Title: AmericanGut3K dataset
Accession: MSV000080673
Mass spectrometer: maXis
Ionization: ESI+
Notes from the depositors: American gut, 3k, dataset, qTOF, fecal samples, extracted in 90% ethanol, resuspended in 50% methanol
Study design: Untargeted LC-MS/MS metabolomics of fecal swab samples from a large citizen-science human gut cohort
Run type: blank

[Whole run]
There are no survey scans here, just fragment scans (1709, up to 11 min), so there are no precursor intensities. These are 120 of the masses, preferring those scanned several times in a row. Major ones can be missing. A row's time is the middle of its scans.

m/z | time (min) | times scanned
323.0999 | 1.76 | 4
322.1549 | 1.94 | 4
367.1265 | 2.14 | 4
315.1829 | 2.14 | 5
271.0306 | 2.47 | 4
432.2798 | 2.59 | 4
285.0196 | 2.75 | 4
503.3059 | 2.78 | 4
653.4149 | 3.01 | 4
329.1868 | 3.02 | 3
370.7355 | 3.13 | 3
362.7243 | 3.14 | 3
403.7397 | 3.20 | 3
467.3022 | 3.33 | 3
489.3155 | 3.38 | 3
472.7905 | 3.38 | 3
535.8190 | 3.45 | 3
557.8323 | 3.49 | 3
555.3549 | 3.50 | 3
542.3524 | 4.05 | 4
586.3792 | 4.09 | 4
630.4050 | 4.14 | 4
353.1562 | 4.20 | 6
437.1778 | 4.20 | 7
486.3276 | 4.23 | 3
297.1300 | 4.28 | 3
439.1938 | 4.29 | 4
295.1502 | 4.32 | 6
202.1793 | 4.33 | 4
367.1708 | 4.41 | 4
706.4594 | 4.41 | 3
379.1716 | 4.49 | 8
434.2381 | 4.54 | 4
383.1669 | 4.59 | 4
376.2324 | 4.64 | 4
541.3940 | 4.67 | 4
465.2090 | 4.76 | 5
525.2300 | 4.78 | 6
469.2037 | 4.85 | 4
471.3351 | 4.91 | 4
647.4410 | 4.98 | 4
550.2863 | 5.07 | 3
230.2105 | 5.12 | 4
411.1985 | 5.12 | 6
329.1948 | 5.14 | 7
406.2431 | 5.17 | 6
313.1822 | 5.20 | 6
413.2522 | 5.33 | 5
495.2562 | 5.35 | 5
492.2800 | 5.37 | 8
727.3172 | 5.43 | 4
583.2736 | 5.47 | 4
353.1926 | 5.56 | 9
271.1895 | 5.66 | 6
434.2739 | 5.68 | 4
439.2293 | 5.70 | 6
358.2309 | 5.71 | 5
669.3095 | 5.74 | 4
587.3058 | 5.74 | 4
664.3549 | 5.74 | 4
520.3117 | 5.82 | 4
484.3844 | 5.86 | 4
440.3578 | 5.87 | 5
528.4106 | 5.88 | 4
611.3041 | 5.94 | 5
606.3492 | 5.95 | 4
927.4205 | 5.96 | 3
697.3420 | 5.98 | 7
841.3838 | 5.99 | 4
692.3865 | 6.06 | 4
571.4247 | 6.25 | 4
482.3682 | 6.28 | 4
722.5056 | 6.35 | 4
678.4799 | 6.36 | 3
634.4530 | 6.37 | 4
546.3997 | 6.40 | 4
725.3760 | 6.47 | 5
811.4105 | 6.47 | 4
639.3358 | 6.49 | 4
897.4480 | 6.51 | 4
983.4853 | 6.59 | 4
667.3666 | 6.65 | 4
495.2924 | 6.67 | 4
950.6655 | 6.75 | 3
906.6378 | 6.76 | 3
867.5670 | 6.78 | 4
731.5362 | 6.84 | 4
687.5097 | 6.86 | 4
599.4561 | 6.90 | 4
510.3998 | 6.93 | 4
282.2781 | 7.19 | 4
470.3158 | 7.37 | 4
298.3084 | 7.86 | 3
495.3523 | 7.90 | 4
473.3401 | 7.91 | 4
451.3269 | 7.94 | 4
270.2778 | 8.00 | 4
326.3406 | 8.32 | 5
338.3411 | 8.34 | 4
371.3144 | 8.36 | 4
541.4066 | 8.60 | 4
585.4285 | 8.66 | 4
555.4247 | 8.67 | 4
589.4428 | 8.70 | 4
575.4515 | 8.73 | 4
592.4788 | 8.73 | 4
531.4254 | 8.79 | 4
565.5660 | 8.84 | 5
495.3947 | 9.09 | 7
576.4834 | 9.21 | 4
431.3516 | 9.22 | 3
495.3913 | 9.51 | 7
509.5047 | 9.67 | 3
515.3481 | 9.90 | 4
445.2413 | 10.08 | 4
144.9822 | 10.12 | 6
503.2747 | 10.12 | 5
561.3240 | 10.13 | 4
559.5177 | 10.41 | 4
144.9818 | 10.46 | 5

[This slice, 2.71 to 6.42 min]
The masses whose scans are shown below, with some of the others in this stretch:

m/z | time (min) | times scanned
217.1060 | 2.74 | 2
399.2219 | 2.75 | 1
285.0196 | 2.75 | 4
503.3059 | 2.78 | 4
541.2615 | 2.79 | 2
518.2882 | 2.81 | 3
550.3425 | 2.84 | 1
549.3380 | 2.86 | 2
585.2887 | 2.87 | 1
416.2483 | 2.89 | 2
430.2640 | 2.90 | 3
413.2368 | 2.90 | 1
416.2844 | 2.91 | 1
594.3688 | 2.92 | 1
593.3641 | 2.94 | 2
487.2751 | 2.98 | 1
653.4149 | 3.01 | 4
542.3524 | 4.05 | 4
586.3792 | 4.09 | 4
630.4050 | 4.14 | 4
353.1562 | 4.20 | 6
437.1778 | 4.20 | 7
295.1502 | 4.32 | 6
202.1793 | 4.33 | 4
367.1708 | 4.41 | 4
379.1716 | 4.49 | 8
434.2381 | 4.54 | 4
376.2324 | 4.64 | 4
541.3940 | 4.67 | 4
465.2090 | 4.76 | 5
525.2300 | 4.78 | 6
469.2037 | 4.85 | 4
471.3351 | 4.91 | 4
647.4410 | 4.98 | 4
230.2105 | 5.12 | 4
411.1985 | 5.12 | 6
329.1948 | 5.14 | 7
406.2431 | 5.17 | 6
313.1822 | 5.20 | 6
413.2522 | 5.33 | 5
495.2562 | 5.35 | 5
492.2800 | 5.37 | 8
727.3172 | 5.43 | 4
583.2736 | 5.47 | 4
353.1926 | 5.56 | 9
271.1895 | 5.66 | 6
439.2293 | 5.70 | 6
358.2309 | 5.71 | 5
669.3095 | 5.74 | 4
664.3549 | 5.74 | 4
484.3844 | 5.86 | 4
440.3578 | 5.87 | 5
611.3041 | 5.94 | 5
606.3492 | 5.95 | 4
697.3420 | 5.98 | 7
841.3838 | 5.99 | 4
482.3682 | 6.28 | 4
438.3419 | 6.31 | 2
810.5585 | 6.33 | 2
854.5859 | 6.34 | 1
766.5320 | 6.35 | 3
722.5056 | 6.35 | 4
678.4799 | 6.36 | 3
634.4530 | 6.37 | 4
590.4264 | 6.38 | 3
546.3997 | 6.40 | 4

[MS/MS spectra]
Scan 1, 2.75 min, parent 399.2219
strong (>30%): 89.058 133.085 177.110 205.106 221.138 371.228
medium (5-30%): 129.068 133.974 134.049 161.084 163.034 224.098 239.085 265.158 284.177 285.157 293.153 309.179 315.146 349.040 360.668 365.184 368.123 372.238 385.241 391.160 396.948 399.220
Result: Likely formula C17H34O10 ([M+H]+, ion C17H35O10+). (p = 0.74). Likely class: Carboxylic acids and derivatives.
Possible structures for C17H34O10 [M+H]+ (probability): 0.38 O=C(O)CCOCCOCCOCCOCCOCCOCCOCCO; 0.06 COC(=O)COCCOCCOCCOCCOCCOCCOCCO; 0.56 something else
Annotated peaks: 205.106 C9H17O5+; 221.138 C10H21O5+; 371.228 C16H35O9+; 399.220 precursor

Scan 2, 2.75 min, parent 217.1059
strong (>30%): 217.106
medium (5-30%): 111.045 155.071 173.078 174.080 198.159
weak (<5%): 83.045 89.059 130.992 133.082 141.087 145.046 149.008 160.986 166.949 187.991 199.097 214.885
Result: Composition C9H14N4NaO+; not identified further.

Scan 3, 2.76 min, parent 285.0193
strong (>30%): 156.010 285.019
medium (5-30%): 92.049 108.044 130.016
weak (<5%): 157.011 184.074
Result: [M+H]+ of C10H9ClN4O2S, probably Sulfachloropyridazine, Nc1ccc(S(=O)(=O)Nc2ccc(Cl)nn2)cc1. (p = 0.89).
Possible structures for C10H9ClN4O2S [M+H]+ (probability): 0.89 Sulfachloropyridazine, Nc1ccc(S(=O)(=O)Nc2ccc(Cl)nn2)cc1; 0.04 Sulfaclozine, Nc1ccc(S(=O)(=O)Nc2cncc(Cl)n2)cc1; 0.07 something else
Annotated peaks: 92.049 C6H6N+; 108.044 C6H6NO+; 130.016 C4H5ClN3+; 285.019 precursor

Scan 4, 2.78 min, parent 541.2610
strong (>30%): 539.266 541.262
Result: Composition C22H46KO12+; not identified further. Another ion of the same compound would help confirm this. Much of the strong signal is not assigned to this ion.

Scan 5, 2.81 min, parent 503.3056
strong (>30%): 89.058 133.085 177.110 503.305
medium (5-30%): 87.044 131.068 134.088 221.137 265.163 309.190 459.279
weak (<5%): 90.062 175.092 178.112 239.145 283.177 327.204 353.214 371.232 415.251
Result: Composition C22H47O12+; not identified further. A better scan would help confirm this.

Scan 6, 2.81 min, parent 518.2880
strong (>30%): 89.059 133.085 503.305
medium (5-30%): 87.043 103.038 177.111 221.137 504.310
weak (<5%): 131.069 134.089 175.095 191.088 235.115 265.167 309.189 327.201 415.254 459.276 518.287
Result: By mass alone: 103.038 C4H7O3+, 89.059 C4H9O2+. Commonly read as 89.059 (polyethylene glycol unit), though other structures fit.

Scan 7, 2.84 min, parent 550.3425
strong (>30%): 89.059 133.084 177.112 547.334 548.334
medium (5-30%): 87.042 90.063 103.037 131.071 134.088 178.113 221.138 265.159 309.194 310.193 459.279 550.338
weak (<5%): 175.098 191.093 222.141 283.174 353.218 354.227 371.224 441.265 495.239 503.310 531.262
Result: Composition C23H52NO13+; not identified further. A better scan would help confirm this. Much of the strong signal is not assigned to this ion.

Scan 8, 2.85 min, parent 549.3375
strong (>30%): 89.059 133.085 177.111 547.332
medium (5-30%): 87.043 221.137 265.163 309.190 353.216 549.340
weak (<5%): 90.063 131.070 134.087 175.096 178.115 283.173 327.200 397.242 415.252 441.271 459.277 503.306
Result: By mass alone: 89.059 C4H9O2+, 87.043 C4H7O2+. Commonly read as 89.059 (polyethylene glycol unit), though other structures fit.

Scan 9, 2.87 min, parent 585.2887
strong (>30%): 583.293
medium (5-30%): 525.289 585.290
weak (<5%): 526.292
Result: Ion formula probably C24H50KO13+. A better scan would help confirm this. Much of the strong signal is not assigned to this ion.

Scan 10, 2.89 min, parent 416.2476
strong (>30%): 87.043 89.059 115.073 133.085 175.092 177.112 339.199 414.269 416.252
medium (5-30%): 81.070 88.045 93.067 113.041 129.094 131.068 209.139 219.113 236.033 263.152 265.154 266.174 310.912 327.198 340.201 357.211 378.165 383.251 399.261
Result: By mass alone: 89.059 C4H9O2+, 87.043 C4H7O2+, 81.070 C6H9+. Commonly read as 89.059 (polyethylene glycol unit), though other structures fit.

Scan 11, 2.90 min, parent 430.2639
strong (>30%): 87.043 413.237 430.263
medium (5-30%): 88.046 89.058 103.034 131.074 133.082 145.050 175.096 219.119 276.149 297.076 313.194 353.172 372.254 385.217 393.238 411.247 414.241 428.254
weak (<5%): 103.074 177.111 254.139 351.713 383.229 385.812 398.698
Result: Ion formula probably C18H40NO10+. Another ion of the same compound would help confirm this. (p = 0.75).
Annotated peaks: 87.043 C4H7O2+; 145.050 C6H9O4+; 175.096 C8H15O4+; 413.237 C18H37O10+; 430.263 precursor

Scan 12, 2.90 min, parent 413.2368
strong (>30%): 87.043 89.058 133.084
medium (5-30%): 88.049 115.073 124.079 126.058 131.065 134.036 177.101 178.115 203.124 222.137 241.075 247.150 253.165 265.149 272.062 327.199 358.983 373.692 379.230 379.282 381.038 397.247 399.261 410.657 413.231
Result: Ion formula probably C18H37O10+. A better scan would help confirm this.

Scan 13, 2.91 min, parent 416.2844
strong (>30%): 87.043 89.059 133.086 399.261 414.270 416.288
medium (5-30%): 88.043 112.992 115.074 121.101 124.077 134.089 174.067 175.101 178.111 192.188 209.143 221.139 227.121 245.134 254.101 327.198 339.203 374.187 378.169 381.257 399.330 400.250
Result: Ion formula probably C18H42NO9+. A better scan would help confirm this.

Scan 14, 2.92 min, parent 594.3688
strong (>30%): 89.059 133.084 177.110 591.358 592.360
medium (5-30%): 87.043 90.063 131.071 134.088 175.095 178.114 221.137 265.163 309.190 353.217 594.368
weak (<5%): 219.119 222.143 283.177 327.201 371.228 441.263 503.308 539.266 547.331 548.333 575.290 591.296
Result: Likely formula C25H52O14 ([M+NH4]+, ion C25H56NO14+). Much of the strong signal is not assigned to this ion.

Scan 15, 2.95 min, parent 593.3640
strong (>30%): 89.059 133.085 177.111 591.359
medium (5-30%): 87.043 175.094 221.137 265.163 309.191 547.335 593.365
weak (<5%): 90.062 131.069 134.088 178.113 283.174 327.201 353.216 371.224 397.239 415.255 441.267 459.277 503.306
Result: By mass alone: 89.059 C4H9O2+, 87.043 C4H7O2+. Commonly read as 89.059 (polyethylene glycol unit), though other structures fit.

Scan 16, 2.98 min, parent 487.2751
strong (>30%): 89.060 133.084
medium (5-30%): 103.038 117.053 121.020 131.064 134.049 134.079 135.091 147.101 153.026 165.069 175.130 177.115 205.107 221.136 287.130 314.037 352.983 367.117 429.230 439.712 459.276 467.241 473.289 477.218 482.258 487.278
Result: Ion formula probably C21H43O12+. Much of the strong signal is not assigned to this ion.

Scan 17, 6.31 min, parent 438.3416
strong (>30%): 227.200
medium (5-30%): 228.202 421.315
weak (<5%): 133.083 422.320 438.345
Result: Likely CCCCCCCCCCCC(=O)OCCOCCOCCOCCOCCO or a close isomer (C22H44O7, [M+NH4]+). (p = 0.75). Likely class: Fatty Acyls.
Annotated peaks: 227.200 C14H27O2+; 421.315 C22H45O7+; 438.345 precursor

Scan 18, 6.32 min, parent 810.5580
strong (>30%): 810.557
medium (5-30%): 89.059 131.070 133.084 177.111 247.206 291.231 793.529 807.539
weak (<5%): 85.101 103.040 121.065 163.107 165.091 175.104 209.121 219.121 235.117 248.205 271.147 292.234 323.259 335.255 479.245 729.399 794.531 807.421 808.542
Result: Ion formula probably C41H80NO14+. A better scan would help confirm this. (p = 0.77).
Annotated peaks: 85.101 C6H13+; 89.059 C4H9O2+; 121.065 C8H9O+; 131.070 C6H11O3+; 165.091 C10H13O2+; 209.121 C15H15N+•; 235.117 C10H19O6+; 247.206 C17H27O+; 271.147 C21H19+; 291.231 C19H31O2+; 323.259 C20H35O3+; 479.245 C22H39O11+; 793.529 C41H77O14+; 810.557 precursor

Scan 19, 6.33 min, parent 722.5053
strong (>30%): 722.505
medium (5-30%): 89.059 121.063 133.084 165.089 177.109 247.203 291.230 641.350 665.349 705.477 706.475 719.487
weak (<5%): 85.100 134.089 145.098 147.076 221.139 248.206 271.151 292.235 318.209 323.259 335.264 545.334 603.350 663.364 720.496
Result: Ion formula probably C37H72NO12+.

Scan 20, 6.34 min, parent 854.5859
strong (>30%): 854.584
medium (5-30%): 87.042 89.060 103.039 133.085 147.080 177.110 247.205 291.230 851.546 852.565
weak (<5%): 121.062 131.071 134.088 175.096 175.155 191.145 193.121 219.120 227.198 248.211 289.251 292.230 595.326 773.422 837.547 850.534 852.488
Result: Tentatively CCCCCCCCCc1ccc(OCCOCCOCCOCCOCCOCCOCCOCCOCCOCCOCCOCCOCCOCCO)cc1 or a related isomer (C43H80O15, [M+NH4]+). (p = 0.50).
Possible structures for C43H80O15 [M+NH4]+ (probability): 0.41 CCCCCCCCCc1ccc(OCCOCCOCCOCCOCCOCCOCCOCCOCCOCCOCCOCCOCCOCCO)cc1; 0.19 CCCCCCC(C)(C)c1ccc(OCCOCCOCCOCCOCCOCCOCCOCCOCCOCCOCCOCCOCCOCCO)cc1; 0.40 something else
Annotated peaks: 89.060 C4H9O2+; 103.039 C4H7O3+; 131.071 C6H11O3+; 147.080 C10H11O+; 175.096 C8H15O4+; 193.121 C12H17O2+; 247.205 C17H27O+; 289.251 C20H33O+; 291.230 C19H31O2+; 854.584 precursor

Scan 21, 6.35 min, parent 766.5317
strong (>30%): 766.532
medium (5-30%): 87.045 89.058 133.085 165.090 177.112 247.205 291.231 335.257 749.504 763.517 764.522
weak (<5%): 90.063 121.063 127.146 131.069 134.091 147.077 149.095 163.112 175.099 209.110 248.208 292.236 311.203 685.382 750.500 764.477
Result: Ion formula probably C39H76NO13+. (p = 0.59).
Annotated peaks: 131.069 C6H11O3+; 149.095 C10H13O+; 163.112 C11H15O+; 165.090 C10H13O2+; 175.099 C11H13NO+•; 247.205 C17H27O+; 291.231 C19H31O2+; 335.257 C21H35O3+; 749.504 C39H73O13+; 750.500 C38H72NO13+; 766.532 precursor

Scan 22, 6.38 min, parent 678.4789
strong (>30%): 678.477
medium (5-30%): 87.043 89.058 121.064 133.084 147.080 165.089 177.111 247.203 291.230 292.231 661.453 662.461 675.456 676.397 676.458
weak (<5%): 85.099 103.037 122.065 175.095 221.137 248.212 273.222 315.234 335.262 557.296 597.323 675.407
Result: Likely formula C35H64O11 ([M+NH4]+, ion C35H68NO11+).

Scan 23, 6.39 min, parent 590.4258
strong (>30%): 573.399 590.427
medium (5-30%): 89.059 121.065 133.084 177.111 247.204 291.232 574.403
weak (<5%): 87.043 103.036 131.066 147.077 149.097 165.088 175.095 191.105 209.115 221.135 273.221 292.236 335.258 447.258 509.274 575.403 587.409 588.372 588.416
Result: Likely formula C31H56O9 ([M+NH4]+, ion C31H60NO9+). (p = 0.78).
Possible structures for C31H56O9 [M+NH4]+ (probability): 0.19 CCCCCCC(C)(C)c1ccc(OCCOCCOCCOCCOCCOCCOCCOCCO)cc1; 0.18 CCCCCCCCCc1ccc(OCCOCCOCCOCCOCCOCCOCCOCCO)cc1; 0.63 something else
Annotated peaks: 87.043 C4H7O2+; 121.065 C8H9O+; 149.097 C10H13O+; 247.204 C17H27O+; 273.221 C19H29O+; 291.232 C19H31O2+; 447.258 C22H39O9+; 573.399 C31H57O9+; 590.427 precursor

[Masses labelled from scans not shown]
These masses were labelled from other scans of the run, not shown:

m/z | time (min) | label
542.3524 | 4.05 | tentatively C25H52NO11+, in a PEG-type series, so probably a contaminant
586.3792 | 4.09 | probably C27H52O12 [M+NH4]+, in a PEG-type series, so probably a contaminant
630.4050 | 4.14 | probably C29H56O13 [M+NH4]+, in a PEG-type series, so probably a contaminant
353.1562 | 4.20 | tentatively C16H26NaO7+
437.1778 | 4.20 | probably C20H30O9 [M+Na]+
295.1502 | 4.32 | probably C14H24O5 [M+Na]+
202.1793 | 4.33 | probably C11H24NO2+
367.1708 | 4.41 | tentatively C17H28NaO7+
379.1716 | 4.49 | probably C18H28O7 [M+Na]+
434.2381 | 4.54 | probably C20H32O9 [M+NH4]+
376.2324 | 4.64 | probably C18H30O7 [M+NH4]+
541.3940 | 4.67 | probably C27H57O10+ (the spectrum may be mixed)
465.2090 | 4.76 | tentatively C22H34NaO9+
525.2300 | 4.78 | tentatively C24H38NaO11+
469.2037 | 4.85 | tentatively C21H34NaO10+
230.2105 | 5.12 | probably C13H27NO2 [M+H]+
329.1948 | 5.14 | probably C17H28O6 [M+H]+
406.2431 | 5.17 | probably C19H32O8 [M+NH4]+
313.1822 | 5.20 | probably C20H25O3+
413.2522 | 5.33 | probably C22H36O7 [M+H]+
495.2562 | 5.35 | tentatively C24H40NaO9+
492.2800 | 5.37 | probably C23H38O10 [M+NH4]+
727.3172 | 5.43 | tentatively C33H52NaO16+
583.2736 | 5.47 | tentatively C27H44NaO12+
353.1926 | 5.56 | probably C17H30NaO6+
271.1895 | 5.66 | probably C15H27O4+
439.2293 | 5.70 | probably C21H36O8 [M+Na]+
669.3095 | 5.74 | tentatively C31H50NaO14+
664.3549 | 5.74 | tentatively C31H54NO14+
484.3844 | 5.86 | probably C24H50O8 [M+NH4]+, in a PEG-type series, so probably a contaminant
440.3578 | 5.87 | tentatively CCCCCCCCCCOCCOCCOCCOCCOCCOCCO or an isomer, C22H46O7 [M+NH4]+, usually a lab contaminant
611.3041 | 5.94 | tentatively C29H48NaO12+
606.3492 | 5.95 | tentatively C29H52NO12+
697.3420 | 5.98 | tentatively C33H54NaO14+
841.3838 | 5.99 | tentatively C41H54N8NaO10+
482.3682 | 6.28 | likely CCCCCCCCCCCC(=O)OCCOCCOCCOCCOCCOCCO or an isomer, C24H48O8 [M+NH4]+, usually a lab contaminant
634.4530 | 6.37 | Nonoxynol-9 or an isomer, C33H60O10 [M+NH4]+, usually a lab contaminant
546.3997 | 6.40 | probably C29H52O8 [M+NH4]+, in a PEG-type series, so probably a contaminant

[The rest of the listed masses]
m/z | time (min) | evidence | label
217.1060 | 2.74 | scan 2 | probably C9H14N4NaO+
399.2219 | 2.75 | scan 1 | probably C17H34O10 [M+H]+
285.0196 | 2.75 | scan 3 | likely Sulfachloropyridazine, C10H9ClN4O2S [M+H]+, often an added standard
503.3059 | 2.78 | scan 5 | probably C22H47O12+
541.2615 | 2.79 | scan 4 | probably C22H46KO12+ (the spectrum may be mixed)
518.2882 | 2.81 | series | likely a PEG-type polymer or detergent, one of a series 44.026 Da apart in neutral mass
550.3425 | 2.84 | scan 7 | probably C23H52NO13+ (the spectrum may be mixed)
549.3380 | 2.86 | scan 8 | unlabelled
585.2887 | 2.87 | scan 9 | tentatively C24H50KO13+ (the spectrum may be mixed)
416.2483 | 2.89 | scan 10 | unlabelled
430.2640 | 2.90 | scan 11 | tentatively C18H40NO10+
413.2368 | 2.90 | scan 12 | tentatively C18H37O10+
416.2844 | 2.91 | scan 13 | tentatively C18H42NO9+
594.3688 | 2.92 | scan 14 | probably C25H52O14 [M+NH4]+ (the spectrum may be mixed)
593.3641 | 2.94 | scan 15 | unlabelled
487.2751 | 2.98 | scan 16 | tentatively C21H43O12+ (the spectrum may be mixed)
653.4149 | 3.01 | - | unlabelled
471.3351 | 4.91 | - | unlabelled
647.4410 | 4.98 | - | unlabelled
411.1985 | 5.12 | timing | probably [M+Na]+ of the molecule that gives 406.2431 (C19H32O8)
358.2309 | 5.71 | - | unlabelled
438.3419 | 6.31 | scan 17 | likely CCCCCCCCCCCC(=O)OCCOCCOCCOCCOCCO or an isomer, C22H44O7 [M+NH4]+, usually a lab contaminant
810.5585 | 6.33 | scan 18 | tentatively C41H80NO14+, in a PEG-type series, so probably a contaminant
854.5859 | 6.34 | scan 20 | tentatively CCCCCCCCCc1ccc(OCCOCCOCCOCCOCCOCCOCCOCCOCCOCCOCCOCCOCCOCCO)cc1 or an isomer, C43H80O15 [M+NH4]+, usually a lab contaminant
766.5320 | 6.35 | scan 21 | tentatively C39H76NO13+, in a PEG-type series, so probably a contaminant
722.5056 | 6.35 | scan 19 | tentatively C37H72NO12+, in a PEG-type series, so probably a contaminant
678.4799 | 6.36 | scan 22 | probably C35H64O11 [M+NH4]+, in a PEG-type series, so probably a contaminant
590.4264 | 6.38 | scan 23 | probably C31H56O9 [M+NH4]+, in a PEG-type series, so probably a contaminant

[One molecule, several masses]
- At 5.17 min, 2 masses probably come from one molecule, C19H32O8: 406.2431 [M+NH4]+ and 411.1985 [M+Na]+.